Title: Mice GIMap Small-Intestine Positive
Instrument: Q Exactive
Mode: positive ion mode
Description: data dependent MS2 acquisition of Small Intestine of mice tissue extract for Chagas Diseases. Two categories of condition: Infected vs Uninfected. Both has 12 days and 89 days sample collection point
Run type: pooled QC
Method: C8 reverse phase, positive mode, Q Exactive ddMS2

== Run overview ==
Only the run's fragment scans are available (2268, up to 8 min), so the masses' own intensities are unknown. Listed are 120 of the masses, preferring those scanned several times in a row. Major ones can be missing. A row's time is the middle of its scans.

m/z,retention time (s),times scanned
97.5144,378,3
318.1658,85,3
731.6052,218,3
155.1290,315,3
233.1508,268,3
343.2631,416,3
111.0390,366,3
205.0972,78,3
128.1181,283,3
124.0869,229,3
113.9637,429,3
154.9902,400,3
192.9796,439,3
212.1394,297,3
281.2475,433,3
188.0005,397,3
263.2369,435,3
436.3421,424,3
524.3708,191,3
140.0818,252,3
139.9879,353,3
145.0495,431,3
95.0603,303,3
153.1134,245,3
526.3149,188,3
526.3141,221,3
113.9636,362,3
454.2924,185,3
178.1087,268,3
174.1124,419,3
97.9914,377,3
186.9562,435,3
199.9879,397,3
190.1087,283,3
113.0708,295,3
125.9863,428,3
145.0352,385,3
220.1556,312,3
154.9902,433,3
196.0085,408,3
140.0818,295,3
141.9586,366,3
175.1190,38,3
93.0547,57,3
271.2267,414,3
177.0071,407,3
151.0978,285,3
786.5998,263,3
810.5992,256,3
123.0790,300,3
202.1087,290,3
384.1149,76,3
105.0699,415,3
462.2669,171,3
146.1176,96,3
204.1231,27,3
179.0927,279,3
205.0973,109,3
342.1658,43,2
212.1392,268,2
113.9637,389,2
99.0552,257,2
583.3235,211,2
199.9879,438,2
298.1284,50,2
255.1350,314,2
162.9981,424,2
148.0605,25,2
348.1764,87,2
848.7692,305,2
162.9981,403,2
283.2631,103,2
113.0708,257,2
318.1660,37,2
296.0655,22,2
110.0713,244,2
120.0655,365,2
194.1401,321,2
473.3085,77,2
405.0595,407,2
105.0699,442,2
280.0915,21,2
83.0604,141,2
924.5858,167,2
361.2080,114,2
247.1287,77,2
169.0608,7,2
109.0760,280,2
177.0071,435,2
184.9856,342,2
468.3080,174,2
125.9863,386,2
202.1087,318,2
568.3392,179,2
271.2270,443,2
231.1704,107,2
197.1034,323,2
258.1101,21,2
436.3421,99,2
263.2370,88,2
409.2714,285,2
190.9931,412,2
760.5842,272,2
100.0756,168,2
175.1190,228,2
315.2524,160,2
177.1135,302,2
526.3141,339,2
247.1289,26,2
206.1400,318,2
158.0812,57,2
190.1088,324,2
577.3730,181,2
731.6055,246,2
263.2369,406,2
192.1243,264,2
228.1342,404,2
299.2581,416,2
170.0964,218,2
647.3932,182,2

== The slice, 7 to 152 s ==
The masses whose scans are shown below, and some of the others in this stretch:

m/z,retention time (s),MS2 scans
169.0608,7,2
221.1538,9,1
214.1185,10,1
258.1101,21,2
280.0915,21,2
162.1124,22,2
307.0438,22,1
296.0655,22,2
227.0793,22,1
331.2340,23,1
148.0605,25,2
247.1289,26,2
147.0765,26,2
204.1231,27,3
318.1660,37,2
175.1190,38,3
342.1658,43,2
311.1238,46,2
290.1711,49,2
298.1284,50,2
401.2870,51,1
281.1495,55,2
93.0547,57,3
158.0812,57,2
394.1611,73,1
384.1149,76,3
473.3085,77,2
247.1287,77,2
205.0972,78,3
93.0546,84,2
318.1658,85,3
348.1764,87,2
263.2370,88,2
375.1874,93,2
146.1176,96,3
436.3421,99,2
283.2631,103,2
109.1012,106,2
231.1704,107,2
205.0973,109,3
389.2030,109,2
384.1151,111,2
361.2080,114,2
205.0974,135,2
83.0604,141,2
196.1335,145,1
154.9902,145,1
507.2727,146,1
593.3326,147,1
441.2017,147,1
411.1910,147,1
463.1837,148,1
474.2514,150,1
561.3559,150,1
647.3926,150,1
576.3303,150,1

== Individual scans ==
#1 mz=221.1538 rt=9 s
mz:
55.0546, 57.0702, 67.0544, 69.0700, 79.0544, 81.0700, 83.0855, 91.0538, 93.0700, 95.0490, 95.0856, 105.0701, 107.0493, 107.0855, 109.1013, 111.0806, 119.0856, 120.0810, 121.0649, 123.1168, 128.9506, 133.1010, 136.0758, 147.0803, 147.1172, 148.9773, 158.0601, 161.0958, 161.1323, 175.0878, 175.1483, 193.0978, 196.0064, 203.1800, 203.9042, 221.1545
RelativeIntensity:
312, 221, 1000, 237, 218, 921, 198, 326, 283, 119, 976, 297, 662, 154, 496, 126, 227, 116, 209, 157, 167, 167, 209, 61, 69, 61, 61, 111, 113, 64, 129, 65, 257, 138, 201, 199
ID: Losses from the precursor: CH2O2 to 175.1483, C2H4O2 to 161.1323. Candidate ion formulas, none certain: C14H21O2+, score 0.88. If C14H21O2+: fragment formulas: 175.1483 C13H19+, 161.1323 C12H17+, 161.0958 C11H13O+, 147.1172 C11H15+, 147.0803 C10H11O+, 133.1010 C10H13+, 123.1168 C9H15+, 121.0649 C8H9O+, 119.0856 C9H11+, 111.0806 C7H11O+, 109.1013 C8H13+, 107.0855 C8H11+, 107.0493 C7H7O+, 105.0701 C8H9+, 95.0856 C7H11+, 95.0490 C6H7O+, 93.0700 C7H9+, 91.0538 C7H7+, 83.0855 C6H11+, 81.0700 C6H9+, 79.0544 C6H7+, 69.0700 C5H9+, 67.0544 C5H7+, 57.0702 C4H9+, 55.0546 C4H7+.

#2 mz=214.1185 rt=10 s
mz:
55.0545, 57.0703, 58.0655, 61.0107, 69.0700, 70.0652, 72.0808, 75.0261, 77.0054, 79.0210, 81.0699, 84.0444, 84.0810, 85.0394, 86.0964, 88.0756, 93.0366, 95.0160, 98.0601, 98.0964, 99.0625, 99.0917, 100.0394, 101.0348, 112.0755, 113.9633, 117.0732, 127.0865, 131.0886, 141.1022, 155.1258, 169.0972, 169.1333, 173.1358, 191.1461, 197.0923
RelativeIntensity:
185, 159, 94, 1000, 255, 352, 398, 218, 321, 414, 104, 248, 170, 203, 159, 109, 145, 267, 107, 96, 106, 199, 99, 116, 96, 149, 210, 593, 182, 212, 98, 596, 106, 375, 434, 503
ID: The ion is C9H16N3O3+. This scan alone may not settle the call. Confidence 0.94.
Peak assignments:
- m/z 55.0545 C4H7+
- m/z 57.0703 C4H9+
- m/z 58.0655 C3H8N+
- m/z 69.0700 C5H9+
- m/z 70.0652 C4H8N+
- m/z 72.0808 C4H10N+
- m/z 81.0699 C6H9+
- m/z 84.0444 C4H6NO+
- m/z 84.0810 C5H10N+
- m/z 85.0394 C3H5N2O+
- m/z 86.0964 C5H12N+
- m/z 88.0756 C4H10NO+
- m/z 98.0601 C5H8NO+
- m/z 98.0964 C6H12N+
- m/z 99.0917 C5H11N2+
- m/z 100.0394 C4H6NO2+
- m/z 101.0348 C3H5N2O2+
- m/z 112.0755 C6H10NO+
- m/z 127.0865 C6H11N2O+ (loss of C3H5NO2)
- m/z 141.1022 C7H13N2O+ (loss of C2H3NO2)
- m/z 169.0972 C8H13N2O2+ (loss of CH3NO)
- m/z 197.0923 C9H13N2O3+ (loss of NH3)

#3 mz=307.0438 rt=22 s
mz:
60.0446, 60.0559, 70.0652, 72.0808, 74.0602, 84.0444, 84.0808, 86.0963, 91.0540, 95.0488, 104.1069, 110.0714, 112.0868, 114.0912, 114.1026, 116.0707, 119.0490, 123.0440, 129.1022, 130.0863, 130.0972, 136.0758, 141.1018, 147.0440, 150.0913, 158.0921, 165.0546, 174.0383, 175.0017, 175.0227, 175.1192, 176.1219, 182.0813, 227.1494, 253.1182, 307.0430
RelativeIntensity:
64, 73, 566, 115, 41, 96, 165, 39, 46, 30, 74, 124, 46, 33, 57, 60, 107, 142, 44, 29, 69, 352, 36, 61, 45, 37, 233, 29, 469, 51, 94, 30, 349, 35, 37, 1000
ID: Losses from the precursor: C5H8O4 to 175.0017. Small ions: 158.0921 C6H12N3O2+, 130.0863 C6H12NO2+, 123.0440 C7H7O2+, 116.0707 C5H10NO2+, 112.0868 C5H10N3+, 110.0714 C5H8N3+, 104.1069 C5H14NO+, 91.0540 C7H7+, 86.0963 C5H12N+, 84.0808 C5H10N+, 84.0444 C4H6NO+, 74.0602 C3H8NO+, 72.0808 C4H10N+, 70.0652 C4H8N+, 60.0446 C2H6NO+. Candidate ion formulas, none certain: C8H12N4O7P+, score 0.34.

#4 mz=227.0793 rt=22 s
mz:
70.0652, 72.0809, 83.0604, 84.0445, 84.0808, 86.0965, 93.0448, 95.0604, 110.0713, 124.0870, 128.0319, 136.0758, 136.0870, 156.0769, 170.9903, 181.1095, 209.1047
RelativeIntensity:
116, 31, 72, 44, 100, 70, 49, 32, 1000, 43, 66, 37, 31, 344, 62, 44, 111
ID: Ion formula probably C11H12N2NaO2+. The call may need more than this one scan.

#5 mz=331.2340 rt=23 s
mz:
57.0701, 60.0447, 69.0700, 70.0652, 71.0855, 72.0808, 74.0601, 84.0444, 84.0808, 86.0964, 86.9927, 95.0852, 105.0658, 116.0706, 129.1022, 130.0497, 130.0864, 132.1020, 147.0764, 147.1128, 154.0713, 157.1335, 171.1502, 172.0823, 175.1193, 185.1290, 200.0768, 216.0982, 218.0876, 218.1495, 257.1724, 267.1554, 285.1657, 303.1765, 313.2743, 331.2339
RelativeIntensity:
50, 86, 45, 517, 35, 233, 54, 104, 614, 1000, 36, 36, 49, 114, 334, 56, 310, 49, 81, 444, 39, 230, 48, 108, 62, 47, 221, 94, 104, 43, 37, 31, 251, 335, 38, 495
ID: [M+H]+ of C15H30N4O4; a weak lead is alanylisoleucyllysine, CCC(C)C(NC(=O)C(C)N)C(=O)NC(CCCCN)C(=O)O or something close to it. Confidence 0.51. Likely class: Polypeptides.
Peak assignments:
- m/z 57.0701 C4H9+
- m/z 60.0447 C2H6NO+
- m/z 69.0700 C5H9+
- m/z 70.0652 C4H8N+
- m/z 72.0808 C4H10N+
- m/z 74.0601 C3H8NO+
- m/z 84.0444 C4H6NO+
- m/z 84.0808 C5H10N+
- m/z 86.0964 C5H12N+
- m/z 105.0658 C3H9N2O2+
- m/z 116.0706 C5H10NO2+
- m/z 129.1022 C6H13N2O+
- m/z 130.0497 C5H8NO3+
- m/z 130.0864 C6H12NO2+
- m/z 132.1020 C6H14NO2+
- m/z 147.0764 C5H11N2O3+
- m/z 147.1128 C6H15N2O2+
- m/z 157.1335 C8H17N2O+
- m/z 175.1193 C6H15N4O2+
- m/z 185.1290 C9H17N2O2+
- m/z 216.0982 C8H14N3O4+
- m/z 218.1495 C9H20N3O3+
- m/z 331.2339 precursor
Candidates for C15H30N4O4 [M+H]+, with the chance of each:
- alanylisoleucyllysine, CCC(C)C(NC(=O)C(C)N)C(=O)NC(CCCCN)C(=O)O 0.08
- alanylleucyllysine, CC(C)CC(NC(=O)C(C)N)C(=O)NC(CCCCN)C(=O)O 0.06
- something else 0.86

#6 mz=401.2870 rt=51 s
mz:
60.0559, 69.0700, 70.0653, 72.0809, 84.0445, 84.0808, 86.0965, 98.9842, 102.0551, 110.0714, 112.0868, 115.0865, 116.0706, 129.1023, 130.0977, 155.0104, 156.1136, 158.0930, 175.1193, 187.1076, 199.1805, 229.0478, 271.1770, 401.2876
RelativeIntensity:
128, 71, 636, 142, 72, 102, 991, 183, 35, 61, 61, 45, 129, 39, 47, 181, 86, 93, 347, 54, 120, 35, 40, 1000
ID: [M+H]+ of C18H36N6O4; a weak lead is Ile-Arg-Leu, CCC(C)C(N)C(=O)NC(CCCN=C(N)N)C(=O)NC(CC(C)C)C(=O)O or something close to it. Confidence 0.52. Likely class: Polypeptides.
Peak assignments:
- m/z 69.0700 C5H9+
- m/z 70.0653 C4H8N+
- m/z 72.0809 C4H10N+
- m/z 84.0445 C4H6NO+
- m/z 84.0808 C5H10N+
- m/z 86.0965 C5H12N+
- m/z 110.0714 C5H8N3+
- m/z 112.0868 C5H10N3+
- m/z 115.0865 C5H11N2O+
- m/z 116.0706 C5H10NO2+
- m/z 130.0977 C5H12N3O+
- m/z 156.1136 C7H14N3O+
- m/z 158.0930 C6H12N3O2+
- m/z 175.1193 C6H15N4O2+
- m/z 187.1076 C8H15N2O3+
- m/z 199.1805 C11H23N2O+
- m/z 271.1770 C12H23N4O3+
- m/z 401.2876 precursor

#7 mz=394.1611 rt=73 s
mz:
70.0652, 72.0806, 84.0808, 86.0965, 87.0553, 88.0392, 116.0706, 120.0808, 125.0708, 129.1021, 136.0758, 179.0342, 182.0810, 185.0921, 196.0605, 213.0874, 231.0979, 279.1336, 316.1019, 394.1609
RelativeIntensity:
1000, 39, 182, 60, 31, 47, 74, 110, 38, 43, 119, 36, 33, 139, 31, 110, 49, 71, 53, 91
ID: [M+H]+ of C18H23N3O7; a weak lead is Asp-Pro-Tyr, NC(CC(=O)O)C(=O)N1CCCC1C(=O)NC(Cc1ccc(O)cc1)C(=O)O or something close to it. Confidence 0.52.
Peak assignments:
- m/z 70.0652 C4H8N+
- m/z 84.0808 C5H10N+
- m/z 86.0965 C5H12N+
- m/z 88.0392 C3H6NO2+
- m/z 116.0706 C5H10NO2+
- m/z 120.0808 C8H10N+
- m/z 129.1021 C6H13N2O+
- m/z 136.0758 C8H10NO+
- m/z 185.0921 C8H13N2O3+
- m/z 213.0874 C9H13N2O4+
- m/z 231.0979 C9H15N2O5+
- m/z 279.1336 C14H19N2O4+
- m/z 394.1609 precursor
Candidates for C18H23N3O7 [M+H]+, with the chance of each:
- Asp-Pro-Tyr, NC(CC(=O)O)C(=O)N1CCCC1C(=O)NC(Cc1ccc(O)cc1)C(=O)O 0.38
- Asp-Tyr-Pro, NC(CC(=O)O)C(=O)NC(Cc1ccc(O)cc1)C(=O)N1CCCC1C(=O)O 0.03
- something else 0.59

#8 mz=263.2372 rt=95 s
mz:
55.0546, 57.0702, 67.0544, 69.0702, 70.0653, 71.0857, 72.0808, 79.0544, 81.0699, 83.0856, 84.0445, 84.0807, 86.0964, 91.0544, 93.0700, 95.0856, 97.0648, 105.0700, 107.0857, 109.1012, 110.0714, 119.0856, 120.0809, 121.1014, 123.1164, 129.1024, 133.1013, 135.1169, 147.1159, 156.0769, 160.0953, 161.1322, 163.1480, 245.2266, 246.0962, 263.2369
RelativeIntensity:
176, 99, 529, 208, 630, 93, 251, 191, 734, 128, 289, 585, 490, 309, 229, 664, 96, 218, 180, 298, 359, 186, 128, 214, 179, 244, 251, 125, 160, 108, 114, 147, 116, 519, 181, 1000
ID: Losses from the precursor: H2O to 245.2266. Small ions: 163.1480 C12H19+, 161.1322 C12H17+, 135.1169 C10H15+, 133.1013 C10H13+, 123.1164 C9H15+, 121.1014 C9H13+, 119.0856 C9H11+, 109.1012 C8H13+, 107.0857 C8H11+, 105.0700 C8H9+, 97.0648 C6H9O+, 95.0856 C7H11+, 93.0700 C7H9+, 91.0544 C7H7+, 83.0856 C6H11+, 81.0699 C6H9+, 79.0544 C6H7+, 71.0857 C5H11+, 69.0702 C5H9+, 67.0544 C5H7+, 57.0702 C4H9+, 55.0546 C4H7+.

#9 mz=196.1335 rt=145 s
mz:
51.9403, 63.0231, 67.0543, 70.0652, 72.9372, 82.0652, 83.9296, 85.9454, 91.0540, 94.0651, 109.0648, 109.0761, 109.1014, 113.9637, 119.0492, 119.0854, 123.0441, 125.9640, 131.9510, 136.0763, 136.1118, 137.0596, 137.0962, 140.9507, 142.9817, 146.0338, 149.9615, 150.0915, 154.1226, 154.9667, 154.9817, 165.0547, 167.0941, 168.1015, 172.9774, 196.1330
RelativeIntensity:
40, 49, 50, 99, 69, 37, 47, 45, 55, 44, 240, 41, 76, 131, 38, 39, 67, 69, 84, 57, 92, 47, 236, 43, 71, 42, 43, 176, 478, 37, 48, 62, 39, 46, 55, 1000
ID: The ion is C11H18NO2+. This scan alone may not settle the call. Confidence 0.98.
Peak assignments:
- m/z 63.0231 C5H3+
- m/z 67.0543 C5H7+
- m/z 70.0652 C4H8N+
- m/z 82.0652 C5H8N+
- m/z 91.0540 C7H7+
- m/z 94.0651 C6H8N+
- m/z 109.0648 C7H9O+ (loss of C4H9NO)
- m/z 109.1014 C8H13+ (loss of C3H5NO2)
- m/z 119.0492 C8H7O+
- m/z 119.0854 C9H11+ (loss of C2H7NO2)
- m/z 123.0441 C7H7O2+ (loss of C4H11N)
- m/z 136.0763 C8H10NO+ (loss of C3H8O)
- m/z 136.1118 C9H14N+ (loss of C2H4O2)
- m/z 137.0596 C8H9O2+ (loss of C3H9N)
- m/z 137.0962 C9H13O+ (loss of C2H5NO)
- m/z 150.0915 C9H12NO+ (loss of C2H6O)
- m/z 154.1226 C9H16NO+ (loss of C2H2O)
- m/z 168.1015 C9H14NO2+ (loss of C2H4)
- m/z 196.1330 precursor

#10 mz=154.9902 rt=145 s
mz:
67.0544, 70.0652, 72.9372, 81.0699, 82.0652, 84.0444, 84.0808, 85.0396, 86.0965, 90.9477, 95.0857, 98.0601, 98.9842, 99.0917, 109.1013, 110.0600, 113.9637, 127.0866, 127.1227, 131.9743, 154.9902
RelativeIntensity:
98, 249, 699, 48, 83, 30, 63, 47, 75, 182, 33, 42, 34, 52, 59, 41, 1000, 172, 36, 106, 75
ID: Probably not a sample metabolite as such: iron adduct ion, FeC4H7N2O+. Confidence 0.95.

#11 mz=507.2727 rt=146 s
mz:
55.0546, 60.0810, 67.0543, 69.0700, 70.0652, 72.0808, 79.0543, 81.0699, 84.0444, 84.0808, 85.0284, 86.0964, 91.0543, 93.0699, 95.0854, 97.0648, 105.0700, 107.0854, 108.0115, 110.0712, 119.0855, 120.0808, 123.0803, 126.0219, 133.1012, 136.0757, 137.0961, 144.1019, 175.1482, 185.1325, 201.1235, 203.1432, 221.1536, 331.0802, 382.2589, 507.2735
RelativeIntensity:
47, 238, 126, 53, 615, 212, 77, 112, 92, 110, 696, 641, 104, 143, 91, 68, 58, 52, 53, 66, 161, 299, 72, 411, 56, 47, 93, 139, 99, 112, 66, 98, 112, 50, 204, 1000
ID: C23H43N2O8S+; most likely C23H42N2O8S as [M+H]+. No structure assigned. This scan alone may not settle the call. Confidence 0.72.
Peak assignments:
- m/z 55.0546 C4H7+
- m/z 60.0810 C3H10N+
- m/z 67.0543 C5H7+
- m/z 69.0700 C5H9+
- m/z 70.0652 C4H8N+
- m/z 72.0808 C4H10N+
- m/z 79.0543 C6H7+
- m/z 81.0699 C6H9+
- m/z 84.0444 C4H6NO+
- m/z 84.0808 C5H10N+
- m/z 85.0284 C4H5O2+
- m/z 86.0964 C5H12N+
- m/z 91.0543 C7H7+
- m/z 93.0699 C7H9+
- m/z 95.0854 C7H11+
- m/z 97.0648 C6H9O+
- m/z 105.0700 C8H9+
- m/z 107.0854 C8H11+
- m/z 108.0115 C2H6NO2S+
- m/z 119.0855 C9H11+
- m/z 120.0808 C8H10N+
- m/z 123.0803 C8H11O+
- m/z 126.0219 C2H8NO3S+
- m/z 133.1012 C10H13+
- m/z 136.0757 C8H10NO+
- m/z 137.0961 C9H13O+
- m/z 144.1019 C7H14NO2+
- m/z 175.1482 C13H19+
- m/z 185.1325 C14H17+
- m/z 201.1235 C9H17N2O3+
- m/z 203.1432 C14H19O+
- m/z 221.1536 C14H21O2+
- m/z 382.2589 C21H36NO5+
- m/z 507.2735 precursor

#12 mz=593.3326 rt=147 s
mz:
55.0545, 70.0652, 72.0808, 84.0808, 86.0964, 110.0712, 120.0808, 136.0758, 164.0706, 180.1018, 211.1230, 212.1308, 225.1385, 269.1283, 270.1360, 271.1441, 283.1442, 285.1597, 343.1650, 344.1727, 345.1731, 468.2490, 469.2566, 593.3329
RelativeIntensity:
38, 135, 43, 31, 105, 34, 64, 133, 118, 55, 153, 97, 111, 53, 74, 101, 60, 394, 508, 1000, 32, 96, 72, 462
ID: C33H45N4O6+; most likely C33H44N4O6 as [M+H]+. No structure assigned. Confidence 0.74. Likely class: Tetrapyrroles and derivatives.
Peak assignments:
- m/z 70.0652 C4H8N+
- m/z 72.0808 C4H10N+
- m/z 86.0964 C5H12N+
- m/z 120.0808 C8H10N+
- m/z 136.0758 C8H10NO+
- m/z 164.0706 C9H10NO2+
- m/z 180.1018 C10H14NO2+
- m/z 211.1230 C14H15N2+
- m/z 225.1385 C15H17N2+
- m/z 269.1283 C16H17N2O2+
- m/z 271.1441 C16H19N2O2+
- m/z 283.1442 C17H19N2O2+
- m/z 285.1597 C17H21N2O2+
- m/z 343.1650 C19H23N2O4+
- m/z 344.1727 C19H24N2O4+•
- m/z 468.2490 C26H34N3O5+
- m/z 593.3329 precursor
Candidates for C33H44N4O6 [M+H]+, with the chance of each:
- CCC1=C(C)C(CC2=NC(=Cc3[nH]c(CC4NC(=O)C(C)C4CC)c(C)c3CCC(=O)O)C(CCC(=O)O)=C2C)NC1=O (in silico) 0.17
- something else 0.83

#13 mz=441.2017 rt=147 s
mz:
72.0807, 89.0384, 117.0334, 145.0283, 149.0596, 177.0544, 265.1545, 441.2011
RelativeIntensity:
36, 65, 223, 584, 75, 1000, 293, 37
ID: Level 3: C24H28N2O6 | [M+H]+ | Diferuloyl putrescine or isomer | COc1cc(C=CC(=O)NCCCCNC(=O)C=Cc2ccc(O)c(OC)c2)ccc1O. Compound class: Benzenoids > Phenols.
Peak assignments:
- m/z 117.0334 C8H5O+
- m/z 145.0283 C9H5O2+
- m/z 149.0596 C9H9O2+
- m/z 177.0544 C10H9O3+
- m/z 265.1545 C14H21N2O3+
- m/z 441.2011 precursor

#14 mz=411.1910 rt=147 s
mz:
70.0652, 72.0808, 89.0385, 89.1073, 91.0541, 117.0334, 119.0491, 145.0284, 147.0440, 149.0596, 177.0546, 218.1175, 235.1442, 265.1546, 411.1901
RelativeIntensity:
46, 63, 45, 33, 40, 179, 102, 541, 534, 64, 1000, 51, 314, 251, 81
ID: [M+H]+ of C23H26N2O5, probably COc1cc(C=CC(=O)NCCCCNC(=O)C=Cc2ccc(O)cc2)ccc1O. Confidence 0.73. Likely class: Cinnamic acids and derivatives.
Peak assignments:
- m/z 70.0652 C4H8N+
- m/z 72.0808 C4H10N+
- m/z 89.0385 C7H5+
- m/z 91.0541 C7H7+ benzyl/tropylium
- m/z 117.0334 C8H5O+
- m/z 119.0491 C8H7O+ (*C=Cc1ccc(O)cc1)
- m/z 145.0284 C9H5O2+
- m/z 147.0440 C9H7O2+ coumaroyl acylium
- m/z 149.0596 C9H9O2+
- m/z 177.0546 C10H9O3+ feruloyl acylium
- m/z 218.1175 C13H16NO2+ (*CCCCNC(=O)C=Cc1ccc(O)cc1)
- m/z 235.1442 C13H19N2O2+ (*NCCCCNC(=O)C=Cc1ccc(O)cc1)
- m/z 265.1546 C14H21N2O3+
- m/z 411.1901 precursor
Candidates for C23H26N2O5 [M+H]+, with the chance of each:
- COc1cc(C=CC(=O)NCCCCNC(=O)C=Cc2ccc(O)cc2)ccc1O 0.73
- Coumaroyl feruloylputrescine, COc1cc(C=CC(=O)N(CCCCN)C(=O)C=Cc2ccc(O)cc2)ccc1O 0.04
- something else 0.23

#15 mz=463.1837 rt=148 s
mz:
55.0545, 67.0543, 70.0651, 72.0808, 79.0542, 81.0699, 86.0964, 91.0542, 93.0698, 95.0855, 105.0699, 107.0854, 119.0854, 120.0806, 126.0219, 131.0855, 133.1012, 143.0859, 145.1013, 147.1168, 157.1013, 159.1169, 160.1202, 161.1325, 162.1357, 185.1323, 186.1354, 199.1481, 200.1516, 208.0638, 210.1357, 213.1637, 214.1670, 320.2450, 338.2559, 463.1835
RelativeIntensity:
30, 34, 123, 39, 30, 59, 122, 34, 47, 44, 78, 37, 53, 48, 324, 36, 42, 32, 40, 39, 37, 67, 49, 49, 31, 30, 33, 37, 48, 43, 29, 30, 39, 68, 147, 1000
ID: Elutes with scan 13, and together they fit one molecule, C24H28N2O6, as [M+H]+ there and [M+Na]+ here. Tentatively Diferuloyl putrescine, COc1cc(C=CC(=O)NCCCCNC(=O)C=Cc2ccc(O)c(OC)c2)ccc1O (C24H28N2O6, [M+Na]+). Confidence 0.62. Likely class: Cinnamic acids and derivatives. This scan alone may not settle the call.
Peak assignments:
- m/z 55.0545 C4H7+
- m/z 67.0543 C5H7+
- m/z 70.0651 C4H8N+
- m/z 72.0808 C4H10N+
- m/z 79.0542 C6H7+
- m/z 81.0699 C6H9+
- m/z 86.0964 C5H12N+
- m/z 91.0542 C7H7+
- m/z 93.0698 C7H9+
- m/z 95.0855 C7H11+
- m/z 105.0699 C8H9+
- m/z 107.0854 C8H11+
- m/z 119.0854 C9H11+
- m/z 120.0806 C8H10N+
- m/z 131.0855 C10H11+
- m/z 133.1012 C10H13+
- m/z 143.0859 C11H11+
- m/z 145.1013 C11H13+
- m/z 147.1168 C11H15+
- m/z 157.1013 C12H13+
- m/z 159.1169 C12H15+
- m/z 161.1325 C12H17+
- m/z 185.1323 C14H17+
- m/z 199.1481 C15H19+
- m/z 208.0638 C13H8N2O+•
- m/z 213.1637 C16H21+
- m/z 463.1835 precursor
Candidates for C24H28N2O6 [M+Na]+, with the chance of each:
- Diferuloyl putrescine, COc1cc(C=CC(=O)NCCCCNC(=O)C=Cc2ccc(O)c(OC)c2)ccc1O 0.62
- COc1ccc(C=CC(=O)NCCCCNC(=O)C=Cc2ccc(OC)c(O)c2)cc1O 0.04
- something else 0.34

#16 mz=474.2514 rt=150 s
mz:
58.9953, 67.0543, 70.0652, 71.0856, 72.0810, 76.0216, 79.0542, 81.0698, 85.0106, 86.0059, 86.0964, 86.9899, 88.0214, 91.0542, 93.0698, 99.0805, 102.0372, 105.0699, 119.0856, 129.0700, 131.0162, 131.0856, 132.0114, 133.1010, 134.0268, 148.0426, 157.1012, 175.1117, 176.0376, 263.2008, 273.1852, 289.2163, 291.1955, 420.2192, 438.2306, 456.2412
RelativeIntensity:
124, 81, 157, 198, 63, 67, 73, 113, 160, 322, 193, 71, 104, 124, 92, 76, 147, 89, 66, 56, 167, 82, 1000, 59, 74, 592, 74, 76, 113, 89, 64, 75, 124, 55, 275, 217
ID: C23H40NO7S+; most likely C23H39NO7S as [M+H]+. No structure assigned. Confidence 0.86. Likely class: Carboxylic acids and derivatives.
Peak assignments:
- m/z 58.9953 C2H3S+
- m/z 67.0543 C5H7+
- m/z 70.0652 C4H8N+
- m/z 71.0856 C5H11+
- m/z 72.0810 C4H10N+
- m/z 76.0216 C2H6NS+
- m/z 79.0542 C6H7+
- m/z 81.0698 C6H9+
- m/z 85.0106 C4H5S+
- m/z 86.0059 C3H4NS+
- m/z 86.0964 C5H12N+
- m/z 86.9899 C3H3OS+
- m/z 88.0214 C3H6NS+
- m/z 91.0542 C7H7+
- m/z 93.0698 C7H9+
- m/z 99.0805 C6H11O+
- m/z 102.0372 C4H8NS+
- m/z 105.0699 C8H9+
- m/z 119.0856 C9H11+
- m/z 129.0700 C10H9+
- m/z 131.0162 C5H7O2S+
- m/z 131.0856 C10H11+
- m/z 132.0114 C4H6NO2S+
- m/z 133.1010 C10H13+
- m/z 134.0268 C4H8NO2S+
- m/z 148.0426 C5H10NO2S+
- m/z 157.1012 C12H13+
- m/z 175.1117 C12H15O+
- m/z 176.0376 C6H10NO3S+
- m/z 263.2008 C17H27O2+
- m/z 273.1852 C18H25O2+
- m/z 289.2163 C19H29O2+
- m/z 291.1955 C18H27O3+
- m/z 420.2192 C23H34NO4S+ (loss of 3 H2O)
- m/z 438.2306 C23H36NO5S+ (loss of 2 H2O)
- m/z 456.2412 C23H38NO6S+ (loss of H2O)

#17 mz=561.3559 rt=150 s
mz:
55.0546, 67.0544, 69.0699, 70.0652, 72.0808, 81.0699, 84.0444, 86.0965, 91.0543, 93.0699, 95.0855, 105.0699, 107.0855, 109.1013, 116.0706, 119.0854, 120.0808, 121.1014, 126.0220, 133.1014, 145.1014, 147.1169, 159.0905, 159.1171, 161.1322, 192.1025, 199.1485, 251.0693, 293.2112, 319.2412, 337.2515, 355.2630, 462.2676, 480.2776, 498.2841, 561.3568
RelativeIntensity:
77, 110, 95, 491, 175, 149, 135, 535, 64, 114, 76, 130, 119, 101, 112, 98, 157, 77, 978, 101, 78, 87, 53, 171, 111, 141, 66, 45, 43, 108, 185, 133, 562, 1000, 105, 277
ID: Ion formula probably C28H53N2O7S+. Confidence 0.55.
Peak assignments:
- m/z 55.0546 C4H7+
- m/z 67.0544 C5H7+
- m/z 69.0699 C5H9+
- m/z 70.0652 C4H8N+
- m/z 72.0808 C4H10N+
- m/z 81.0699 C6H9+
- m/z 84.0444 C4H6NO+
- m/z 86.0965 C5H12N+
- m/z 91.0543 C7H7+
- m/z 93.0699 C7H9+
- m/z 95.0855 C7H11+
- m/z 105.0699 C8H9+
- m/z 107.0855 C8H11+
- m/z 109.1013 C8H13+
- m/z 116.0706 C5H10NO2+
- m/z 119.0854 C9H11+
- m/z 120.0808 C8H10N+
- m/z 121.1014 C9H13+
- m/z 126.0220 C2H8NO3S+
- m/z 133.1014 C10H13+
- m/z 145.1014 C11H13+
- m/z 147.1169 C11H15+
- m/z 159.1171 C12H15+
- m/z 161.1322 C12H17+
- m/z 192.1025 C11H14NO2+
- m/z 199.1485 C15H19+
- m/z 293.2112 C18H29O3+
- m/z 319.2412 C16H35N2O2S+
- m/z 337.2515 C16H37N2O3S+
- m/z 462.2676 C26H40NO4S+
- m/z 480.2776 C26H42NO5S+
- m/z 561.3568 precursor

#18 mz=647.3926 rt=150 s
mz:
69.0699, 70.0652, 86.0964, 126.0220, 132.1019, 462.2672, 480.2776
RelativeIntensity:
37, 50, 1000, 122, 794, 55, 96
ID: Small ions: 132.1019 C6H14NO2+, 86.0964 C5H12N+.

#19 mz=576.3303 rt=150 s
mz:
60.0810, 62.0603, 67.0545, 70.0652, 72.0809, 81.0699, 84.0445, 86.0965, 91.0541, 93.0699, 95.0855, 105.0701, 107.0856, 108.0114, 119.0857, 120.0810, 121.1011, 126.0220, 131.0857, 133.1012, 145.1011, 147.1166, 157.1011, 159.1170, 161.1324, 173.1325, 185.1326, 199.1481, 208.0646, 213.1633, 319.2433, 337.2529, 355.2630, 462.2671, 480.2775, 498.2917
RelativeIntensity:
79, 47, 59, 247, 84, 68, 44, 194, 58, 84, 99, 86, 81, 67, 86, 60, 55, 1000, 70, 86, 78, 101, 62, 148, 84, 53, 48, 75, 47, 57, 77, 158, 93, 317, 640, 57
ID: Small ions: 173.1325 C13H17+, 161.1324 C12H17+, 159.1170 C12H15+, 157.1011 C12H13+, 147.1166 C11H15+, 145.1011 C11H13+, 133.1012 C10H13+, 131.0857 C10H11+, 121.1011 C9H13+, 120.0810 C8H10N+, 119.0857 C9H11+, 107.0856 C8H11+, 105.0701 C8H9+, 95.0855 C7H11+, 93.0699 C7H9+, 91.0541 C7H7+, 86.0965 C5H12N+, 81.0699 C6H9+, 72.0809 C4H10N+, 70.0652 C4H8N+, 67.0545 C5H7+, 60.0810 C3H10N+.

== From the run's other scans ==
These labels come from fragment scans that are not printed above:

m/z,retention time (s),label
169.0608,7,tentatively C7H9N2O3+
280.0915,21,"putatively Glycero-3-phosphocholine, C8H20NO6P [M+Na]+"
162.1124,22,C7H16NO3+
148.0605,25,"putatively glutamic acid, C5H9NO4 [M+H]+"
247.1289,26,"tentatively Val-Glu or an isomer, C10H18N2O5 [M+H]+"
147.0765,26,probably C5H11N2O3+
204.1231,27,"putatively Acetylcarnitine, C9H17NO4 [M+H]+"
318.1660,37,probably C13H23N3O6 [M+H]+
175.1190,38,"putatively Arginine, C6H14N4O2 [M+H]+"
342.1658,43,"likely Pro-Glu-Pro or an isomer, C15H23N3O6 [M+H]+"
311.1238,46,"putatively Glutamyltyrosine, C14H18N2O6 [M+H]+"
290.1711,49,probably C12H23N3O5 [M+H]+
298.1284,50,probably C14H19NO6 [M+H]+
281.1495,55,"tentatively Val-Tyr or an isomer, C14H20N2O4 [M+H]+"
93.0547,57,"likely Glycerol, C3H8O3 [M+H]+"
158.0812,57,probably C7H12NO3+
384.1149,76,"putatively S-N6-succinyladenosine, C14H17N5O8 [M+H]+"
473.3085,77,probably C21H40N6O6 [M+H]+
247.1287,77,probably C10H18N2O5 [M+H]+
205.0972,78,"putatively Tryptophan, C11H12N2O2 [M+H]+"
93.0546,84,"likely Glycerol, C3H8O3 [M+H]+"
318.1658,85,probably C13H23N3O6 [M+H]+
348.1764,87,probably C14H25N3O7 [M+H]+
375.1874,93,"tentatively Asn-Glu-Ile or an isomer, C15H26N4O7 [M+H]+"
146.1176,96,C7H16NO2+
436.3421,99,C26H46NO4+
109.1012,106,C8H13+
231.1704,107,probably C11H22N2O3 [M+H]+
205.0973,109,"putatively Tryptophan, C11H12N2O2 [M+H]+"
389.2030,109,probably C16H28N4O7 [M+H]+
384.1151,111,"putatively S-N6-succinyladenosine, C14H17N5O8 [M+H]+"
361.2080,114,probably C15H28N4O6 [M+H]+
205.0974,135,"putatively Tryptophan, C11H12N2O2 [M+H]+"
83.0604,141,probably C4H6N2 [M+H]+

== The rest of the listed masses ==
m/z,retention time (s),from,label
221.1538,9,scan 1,unknown
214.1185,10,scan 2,probably C9H16N3O3+
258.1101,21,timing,probably [M+H]+ of the molecule that gives 280.0915 (putatively Glycero-3-phosphocholine)
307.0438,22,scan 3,unknown
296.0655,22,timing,probably [M+K]+ of the molecule that gives 280.0915 (putatively Glycero-3-phosphocholine)
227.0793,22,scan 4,tentatively C11H12N2NaO2+
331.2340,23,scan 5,"tentatively alanylisoleucyllysine or an isomer, C15H30N4O4 [M+H]+"
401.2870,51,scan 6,"tentatively Ile-Arg-Leu or an isomer, C18H36N6O4 [M+H]+"
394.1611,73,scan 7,"tentatively Asp-Pro-Tyr or an isomer, C18H23N3O7 [M+H]+"
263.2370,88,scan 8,unknown
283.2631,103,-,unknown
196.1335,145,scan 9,probably C11H18NO2+
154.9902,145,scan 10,probably an iron adduct ion
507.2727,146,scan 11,probably C23H42N2O8S [M+H]+
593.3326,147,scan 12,probably C33H44N4O6 [M+H]+
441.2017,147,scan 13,"tentatively Diferuloyl putrescine or an isomer, C24H28N2O6 [M+H]+"
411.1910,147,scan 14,"likely COc1cc(C=CC(=O)NCCCCNC(=O)C=Cc2ccc(O)cc2)ccc1O, C23H26N2O5 [M+H]+"
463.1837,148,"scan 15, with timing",probably [M+Na]+ of the molecule that gives 441.2017 (tentatively Diferuloyl putrescine or an isomer)
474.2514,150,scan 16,probably C23H39NO7S [M+H]+
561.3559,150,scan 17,tentatively C28H53N2O7S+
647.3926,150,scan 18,unknown
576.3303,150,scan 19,unknown

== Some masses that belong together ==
- At 21 s, 3 masses probably come from one molecule, putatively Glycero-3-phosphocholine (C8H20NO6P): 280.0915 [M+Na]+, 258.1101 [M+H]+ and 296.0655 [M+K]+.
- At 147 s, 2 masses probably come from one molecule, tentatively Diferuloyl putrescine or an isomer (C24H28N2O6): 441.2017 [M+H]+ and 463.1837 [M+Na]+.